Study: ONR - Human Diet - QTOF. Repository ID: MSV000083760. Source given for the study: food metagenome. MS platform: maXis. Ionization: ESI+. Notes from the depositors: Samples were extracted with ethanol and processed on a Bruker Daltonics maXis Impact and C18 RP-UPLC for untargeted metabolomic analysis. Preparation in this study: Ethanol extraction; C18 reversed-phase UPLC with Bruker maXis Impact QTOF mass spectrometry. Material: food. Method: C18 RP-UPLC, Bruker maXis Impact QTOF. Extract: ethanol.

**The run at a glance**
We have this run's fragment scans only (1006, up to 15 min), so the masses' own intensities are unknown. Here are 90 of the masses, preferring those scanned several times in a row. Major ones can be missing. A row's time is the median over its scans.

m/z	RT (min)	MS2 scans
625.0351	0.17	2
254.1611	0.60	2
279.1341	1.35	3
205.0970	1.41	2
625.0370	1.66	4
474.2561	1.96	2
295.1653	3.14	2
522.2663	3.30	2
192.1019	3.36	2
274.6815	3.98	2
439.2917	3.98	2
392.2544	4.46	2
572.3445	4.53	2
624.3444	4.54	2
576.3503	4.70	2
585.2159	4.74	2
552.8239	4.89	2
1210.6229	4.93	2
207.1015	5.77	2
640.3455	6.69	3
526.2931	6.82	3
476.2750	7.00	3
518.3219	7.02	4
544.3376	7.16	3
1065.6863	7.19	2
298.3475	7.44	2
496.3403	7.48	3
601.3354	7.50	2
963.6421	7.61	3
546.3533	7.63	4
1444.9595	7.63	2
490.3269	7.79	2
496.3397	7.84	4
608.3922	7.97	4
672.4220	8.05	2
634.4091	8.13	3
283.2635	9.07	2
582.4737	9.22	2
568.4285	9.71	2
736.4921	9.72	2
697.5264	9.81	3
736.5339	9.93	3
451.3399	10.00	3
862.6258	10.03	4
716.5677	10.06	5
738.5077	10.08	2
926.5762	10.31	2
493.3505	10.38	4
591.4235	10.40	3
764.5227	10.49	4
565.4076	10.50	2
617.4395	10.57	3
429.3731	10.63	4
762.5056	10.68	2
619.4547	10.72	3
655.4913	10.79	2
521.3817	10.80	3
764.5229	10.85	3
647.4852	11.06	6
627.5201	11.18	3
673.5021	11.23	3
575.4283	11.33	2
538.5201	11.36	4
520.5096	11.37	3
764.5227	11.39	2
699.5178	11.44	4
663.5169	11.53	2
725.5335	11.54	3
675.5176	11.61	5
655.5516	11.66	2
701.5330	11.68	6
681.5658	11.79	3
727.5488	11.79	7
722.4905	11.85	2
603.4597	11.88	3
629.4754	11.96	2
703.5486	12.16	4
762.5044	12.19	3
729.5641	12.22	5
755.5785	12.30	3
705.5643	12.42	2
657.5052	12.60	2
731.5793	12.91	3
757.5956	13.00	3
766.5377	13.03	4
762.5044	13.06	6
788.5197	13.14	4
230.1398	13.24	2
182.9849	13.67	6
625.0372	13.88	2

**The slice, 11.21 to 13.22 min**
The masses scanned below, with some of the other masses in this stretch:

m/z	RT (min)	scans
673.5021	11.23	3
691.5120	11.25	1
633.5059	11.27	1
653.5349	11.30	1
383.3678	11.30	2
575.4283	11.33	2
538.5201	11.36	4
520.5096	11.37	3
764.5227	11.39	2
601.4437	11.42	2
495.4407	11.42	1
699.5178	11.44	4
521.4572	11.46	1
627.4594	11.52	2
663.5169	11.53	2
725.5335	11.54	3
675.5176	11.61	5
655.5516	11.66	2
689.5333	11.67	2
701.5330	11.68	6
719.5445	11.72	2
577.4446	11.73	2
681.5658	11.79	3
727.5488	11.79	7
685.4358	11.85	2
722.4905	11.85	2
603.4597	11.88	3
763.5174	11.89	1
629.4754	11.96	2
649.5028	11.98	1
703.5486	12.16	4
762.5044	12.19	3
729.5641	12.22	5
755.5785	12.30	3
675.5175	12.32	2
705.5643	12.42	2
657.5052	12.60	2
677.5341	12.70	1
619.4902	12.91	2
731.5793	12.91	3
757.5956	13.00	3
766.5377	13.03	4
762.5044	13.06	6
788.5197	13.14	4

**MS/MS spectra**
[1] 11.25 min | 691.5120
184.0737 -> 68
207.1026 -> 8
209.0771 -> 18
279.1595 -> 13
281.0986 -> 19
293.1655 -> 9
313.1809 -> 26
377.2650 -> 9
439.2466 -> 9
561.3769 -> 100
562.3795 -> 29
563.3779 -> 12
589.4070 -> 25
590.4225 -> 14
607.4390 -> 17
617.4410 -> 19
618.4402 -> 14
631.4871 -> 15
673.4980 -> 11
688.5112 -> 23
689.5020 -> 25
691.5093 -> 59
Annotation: Not annotated.

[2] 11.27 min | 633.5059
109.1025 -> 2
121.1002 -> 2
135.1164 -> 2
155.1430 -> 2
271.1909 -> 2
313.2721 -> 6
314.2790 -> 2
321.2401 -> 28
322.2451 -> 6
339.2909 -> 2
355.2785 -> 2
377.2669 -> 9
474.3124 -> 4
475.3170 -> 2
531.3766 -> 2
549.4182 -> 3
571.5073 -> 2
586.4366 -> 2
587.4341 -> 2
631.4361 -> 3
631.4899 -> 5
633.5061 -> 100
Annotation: Likely formula C37H70O6 ([M+Na]+, ion C37H70NaO6+). Estimated probability 0.92. Likely class: Glycerolipids. This scan alone may not settle the call.
Annotated peaks:
121.1002: C9H13+
135.1164: C10H15+
155.1430: C10H19O+
271.1909: C15H27O4+
321.2401: C18H34NaO3+
377.2669: C21H38NaO4+
571.5073: C36H68NaO3+
633.5061: C37H70NaO6+ (precursor)

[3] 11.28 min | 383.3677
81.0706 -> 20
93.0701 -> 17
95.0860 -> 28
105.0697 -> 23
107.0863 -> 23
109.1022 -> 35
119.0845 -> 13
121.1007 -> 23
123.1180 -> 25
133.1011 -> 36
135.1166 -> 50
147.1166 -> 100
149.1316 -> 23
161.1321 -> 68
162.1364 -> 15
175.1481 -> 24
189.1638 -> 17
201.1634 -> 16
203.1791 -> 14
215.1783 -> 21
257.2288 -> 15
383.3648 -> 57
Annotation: Candidate ion formulas, none certain: C28H47+ 0.56. If C28H47+: assigned product ions: 203.1791 C15H23+, 201.1634 C15H21+, 189.1638 C14H21+, 175.1481 C13H19+, 161.1321 C12H17+, 149.1316 C11H17+, 147.1166 C11H15+, 135.1166 C10H15+, 133.1011 C10H13+, 121.1007 C9H13+, 107.0863 C8H11+, 105.0697 C8H9+, 95.0860 C7H11+, 93.0701 C7H9+, 81.0706 C6H9+.

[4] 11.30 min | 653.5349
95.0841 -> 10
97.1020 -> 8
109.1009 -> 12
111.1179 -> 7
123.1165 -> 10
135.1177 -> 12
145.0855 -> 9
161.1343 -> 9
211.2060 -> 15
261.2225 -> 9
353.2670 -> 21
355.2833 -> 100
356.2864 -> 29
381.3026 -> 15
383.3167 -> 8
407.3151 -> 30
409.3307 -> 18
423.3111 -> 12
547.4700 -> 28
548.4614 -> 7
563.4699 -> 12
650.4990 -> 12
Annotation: Small ions: 145.0855 C7H13O3+, 123.1165 C9H15+, 109.1009 C8H13+.

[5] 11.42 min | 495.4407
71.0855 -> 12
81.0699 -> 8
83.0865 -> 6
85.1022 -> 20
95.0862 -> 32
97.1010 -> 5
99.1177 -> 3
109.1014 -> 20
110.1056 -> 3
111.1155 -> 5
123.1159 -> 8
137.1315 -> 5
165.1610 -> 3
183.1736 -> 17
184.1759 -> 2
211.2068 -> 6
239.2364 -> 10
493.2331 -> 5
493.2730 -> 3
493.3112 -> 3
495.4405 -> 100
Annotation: Small ions: 109.1014 C8H13+, 97.1010 C7H13+, 81.0699 C6H9+, 71.0855 C5H11+.

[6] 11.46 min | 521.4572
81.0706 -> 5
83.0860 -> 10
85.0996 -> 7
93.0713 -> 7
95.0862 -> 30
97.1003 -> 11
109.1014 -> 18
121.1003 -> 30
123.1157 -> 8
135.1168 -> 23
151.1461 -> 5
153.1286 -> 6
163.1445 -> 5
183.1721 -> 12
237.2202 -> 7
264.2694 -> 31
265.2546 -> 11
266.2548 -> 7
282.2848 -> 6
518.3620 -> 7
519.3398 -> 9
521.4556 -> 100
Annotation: Tentative composition C33H61O4+.

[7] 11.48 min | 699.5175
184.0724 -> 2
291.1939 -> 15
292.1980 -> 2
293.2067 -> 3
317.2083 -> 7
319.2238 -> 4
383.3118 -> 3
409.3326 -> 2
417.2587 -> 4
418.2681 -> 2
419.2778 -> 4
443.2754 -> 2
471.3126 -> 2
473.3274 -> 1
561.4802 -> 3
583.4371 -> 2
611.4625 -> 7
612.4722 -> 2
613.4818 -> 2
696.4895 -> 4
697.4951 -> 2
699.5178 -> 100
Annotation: No confident match or formula.

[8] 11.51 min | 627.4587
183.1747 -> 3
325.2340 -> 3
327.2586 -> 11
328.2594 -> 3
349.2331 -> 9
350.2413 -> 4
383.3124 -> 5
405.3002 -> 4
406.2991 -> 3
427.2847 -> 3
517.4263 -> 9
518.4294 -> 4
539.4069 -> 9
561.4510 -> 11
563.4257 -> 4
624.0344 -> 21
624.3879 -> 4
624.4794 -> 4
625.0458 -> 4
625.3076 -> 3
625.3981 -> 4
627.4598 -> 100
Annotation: Not annotated.

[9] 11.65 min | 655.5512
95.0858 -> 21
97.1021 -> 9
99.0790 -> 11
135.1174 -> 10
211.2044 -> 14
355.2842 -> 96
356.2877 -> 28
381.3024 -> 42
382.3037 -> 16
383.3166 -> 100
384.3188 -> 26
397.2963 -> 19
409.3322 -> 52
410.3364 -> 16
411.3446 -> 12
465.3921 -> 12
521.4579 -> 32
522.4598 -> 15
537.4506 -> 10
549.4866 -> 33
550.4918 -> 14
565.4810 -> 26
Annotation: Tentative composition C39H75O7+.
Annotated peaks:
95.0858: C7H11+
97.1021: C7H13+
135.1174: C10H15+
355.2842: C21H39O4+
383.3166: C23H43O4+
397.2963: C23H41O5+
409.3322: C25H45O4+
521.4579: C33H61O4+
537.4506: C33H61O5+
549.4866: C35H65O4+
565.4810: C35H65O5+

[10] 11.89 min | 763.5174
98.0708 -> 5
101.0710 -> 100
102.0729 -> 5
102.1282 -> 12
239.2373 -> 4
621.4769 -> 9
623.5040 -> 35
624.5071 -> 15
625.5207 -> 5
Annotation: Small ions: 102.1282 C6H16N+, 101.0710 C4H9N2O+.

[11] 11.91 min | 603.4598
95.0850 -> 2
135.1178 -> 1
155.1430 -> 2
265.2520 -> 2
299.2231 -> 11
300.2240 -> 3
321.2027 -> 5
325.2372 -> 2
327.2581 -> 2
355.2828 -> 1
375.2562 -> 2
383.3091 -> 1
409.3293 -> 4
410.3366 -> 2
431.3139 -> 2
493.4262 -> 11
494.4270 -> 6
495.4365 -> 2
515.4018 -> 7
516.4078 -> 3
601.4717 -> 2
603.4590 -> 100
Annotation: Tentative composition C35H64NaO6+.

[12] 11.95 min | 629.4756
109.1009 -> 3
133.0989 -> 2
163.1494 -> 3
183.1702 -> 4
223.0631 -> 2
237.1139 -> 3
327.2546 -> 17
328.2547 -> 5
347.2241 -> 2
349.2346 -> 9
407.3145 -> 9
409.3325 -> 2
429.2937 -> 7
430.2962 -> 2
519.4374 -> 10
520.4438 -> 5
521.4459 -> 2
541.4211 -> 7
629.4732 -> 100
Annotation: Composition C37H66NaO6+; not identified further.

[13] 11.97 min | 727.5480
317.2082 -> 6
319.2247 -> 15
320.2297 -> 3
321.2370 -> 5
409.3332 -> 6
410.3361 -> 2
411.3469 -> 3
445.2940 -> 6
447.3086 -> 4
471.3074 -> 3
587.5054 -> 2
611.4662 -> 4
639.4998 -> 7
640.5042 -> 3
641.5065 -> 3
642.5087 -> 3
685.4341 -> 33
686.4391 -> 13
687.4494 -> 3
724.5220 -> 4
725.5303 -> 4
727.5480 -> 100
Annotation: Tentative composition C43H76NaO7+.

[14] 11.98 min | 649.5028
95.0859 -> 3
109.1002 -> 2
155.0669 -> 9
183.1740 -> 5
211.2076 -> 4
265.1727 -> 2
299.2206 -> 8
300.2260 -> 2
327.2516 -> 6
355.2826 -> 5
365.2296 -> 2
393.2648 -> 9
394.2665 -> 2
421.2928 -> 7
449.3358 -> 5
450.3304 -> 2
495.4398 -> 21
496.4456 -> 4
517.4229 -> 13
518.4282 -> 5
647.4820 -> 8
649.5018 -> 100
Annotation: Tentative composition C37H70NaO7+.
Annotated peaks:
95.0859: C7H11+
183.1740: C12H23O+
299.2206: C17H31O4+
327.2516: C17H36NaO4+
355.2826: C19H40NaO4+
365.2296: C19H34NaO5+
421.2928: C23H42NaO5+
517.4229: C31H58NaO4+
649.5018: C37H70NaO7+ (precursor)

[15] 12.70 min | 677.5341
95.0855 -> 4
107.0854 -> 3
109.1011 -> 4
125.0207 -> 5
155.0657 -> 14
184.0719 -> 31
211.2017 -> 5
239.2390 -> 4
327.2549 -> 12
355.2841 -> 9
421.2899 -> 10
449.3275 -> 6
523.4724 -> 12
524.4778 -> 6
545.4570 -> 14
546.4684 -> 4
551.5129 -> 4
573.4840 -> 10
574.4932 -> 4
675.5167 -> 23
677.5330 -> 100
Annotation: Small ions: 109.1011 C8H13+, 107.0854 C8H11+, 95.0855 C7H11+.

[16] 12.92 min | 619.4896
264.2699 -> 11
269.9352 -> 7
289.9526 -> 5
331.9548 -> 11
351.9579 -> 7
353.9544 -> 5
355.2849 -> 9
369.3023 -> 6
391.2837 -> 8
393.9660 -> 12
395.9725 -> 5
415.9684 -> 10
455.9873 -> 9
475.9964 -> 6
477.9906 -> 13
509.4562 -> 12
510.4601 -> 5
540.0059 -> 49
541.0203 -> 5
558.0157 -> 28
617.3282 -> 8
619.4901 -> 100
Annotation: Composition C36H68NaO6+; not identified further. Some main peaks are unassigned, so the spectrum may be mixed.

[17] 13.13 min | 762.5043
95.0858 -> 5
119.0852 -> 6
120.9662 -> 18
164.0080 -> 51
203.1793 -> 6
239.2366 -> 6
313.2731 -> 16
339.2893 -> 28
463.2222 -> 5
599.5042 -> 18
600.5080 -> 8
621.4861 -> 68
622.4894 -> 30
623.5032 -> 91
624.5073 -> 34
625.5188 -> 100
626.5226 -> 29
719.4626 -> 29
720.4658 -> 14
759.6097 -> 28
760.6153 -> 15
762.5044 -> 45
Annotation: Probably PE 36:4, C41H74NO8P, as [M+Na]+. This ion alone may not settle the call. Estimated probability 0.87.
Annotated peaks:
95.0858: C7H11+
119.0852: C9H11+
164.0080: C2H8NNaO4P+
203.1793: C15H23+
239.2366: C16H31O+
313.2731: C19H37O3+
339.2893: C21H39O3+
463.2222: C23H37NaO6P+
599.5042: C39H67O4+
719.4626: C39H69NaO8P+
762.5044: C41H74NNaO8P+ (precursor)

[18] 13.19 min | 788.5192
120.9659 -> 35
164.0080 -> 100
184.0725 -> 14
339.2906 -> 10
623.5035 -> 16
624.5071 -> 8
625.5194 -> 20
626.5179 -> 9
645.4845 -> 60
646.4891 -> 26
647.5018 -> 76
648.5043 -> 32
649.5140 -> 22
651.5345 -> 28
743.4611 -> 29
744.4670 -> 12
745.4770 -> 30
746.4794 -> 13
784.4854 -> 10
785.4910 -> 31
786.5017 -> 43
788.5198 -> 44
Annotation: Tentative composition C43H76NNaO8P+. Estimated probability 0.87. Likely class: Glycerophospholipids.
Annotated peaks:
164.0080: C2H8NNaO4P+
339.2906: C21H39O3+
623.5035: C41H67O4+
625.5194: C41H69O4+
743.4611: C41H69NaO8P+
745.4770: C41H71NaO8P+
788.5198: C43H76NNaO8P+ (precursor)

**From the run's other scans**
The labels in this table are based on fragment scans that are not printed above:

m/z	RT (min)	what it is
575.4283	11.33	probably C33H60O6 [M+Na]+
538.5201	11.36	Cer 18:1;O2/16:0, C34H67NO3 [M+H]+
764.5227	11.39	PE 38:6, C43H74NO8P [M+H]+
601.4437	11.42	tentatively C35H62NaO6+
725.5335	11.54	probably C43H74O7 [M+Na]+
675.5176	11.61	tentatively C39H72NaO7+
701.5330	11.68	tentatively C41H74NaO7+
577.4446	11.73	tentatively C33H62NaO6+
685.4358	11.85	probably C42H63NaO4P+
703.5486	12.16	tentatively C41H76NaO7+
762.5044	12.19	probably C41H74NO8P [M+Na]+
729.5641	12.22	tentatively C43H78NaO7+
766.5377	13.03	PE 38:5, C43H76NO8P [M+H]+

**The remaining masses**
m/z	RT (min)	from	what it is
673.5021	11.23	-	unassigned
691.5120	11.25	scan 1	unassigned
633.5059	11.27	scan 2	probably C37H70O6 [M+Na]+
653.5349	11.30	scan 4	unassigned
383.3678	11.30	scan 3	unassigned
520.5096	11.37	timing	probably [M+H-H2O]+ of the molecule that gives 538.5201 (Cer 18:1;O2/16:0)
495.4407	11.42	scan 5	unassigned
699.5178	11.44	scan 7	unassigned
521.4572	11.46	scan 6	tentatively C33H61O4+
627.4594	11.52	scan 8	unassigned
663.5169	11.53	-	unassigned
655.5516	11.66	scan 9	tentatively C39H75O7+
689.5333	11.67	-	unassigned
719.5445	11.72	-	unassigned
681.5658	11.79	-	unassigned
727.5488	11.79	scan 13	tentatively C43H76NaO7+
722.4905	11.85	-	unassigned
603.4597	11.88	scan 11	tentatively C35H64NaO6+
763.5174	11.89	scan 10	unassigned
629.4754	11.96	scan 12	probably C37H66NaO6+
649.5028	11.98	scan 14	tentatively C37H70NaO7+
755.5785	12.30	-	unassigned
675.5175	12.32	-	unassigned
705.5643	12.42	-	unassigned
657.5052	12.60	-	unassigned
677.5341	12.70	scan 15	unassigned
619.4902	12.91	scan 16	probably C36H68NaO6+ (the spectrum may be mixed)
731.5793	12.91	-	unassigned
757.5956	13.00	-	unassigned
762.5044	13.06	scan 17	likely PE 36:4, C41H74NO8P [M+Na]+
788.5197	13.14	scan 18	tentatively C43H76NNaO8P+

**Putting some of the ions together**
- At 11.36 min, 2 masses probably come from one molecule, Cer 18:1;O2/16:0 (C34H67NO3): 538.5201 [M+H]+ and 520.5096 [M+H-H2O]+.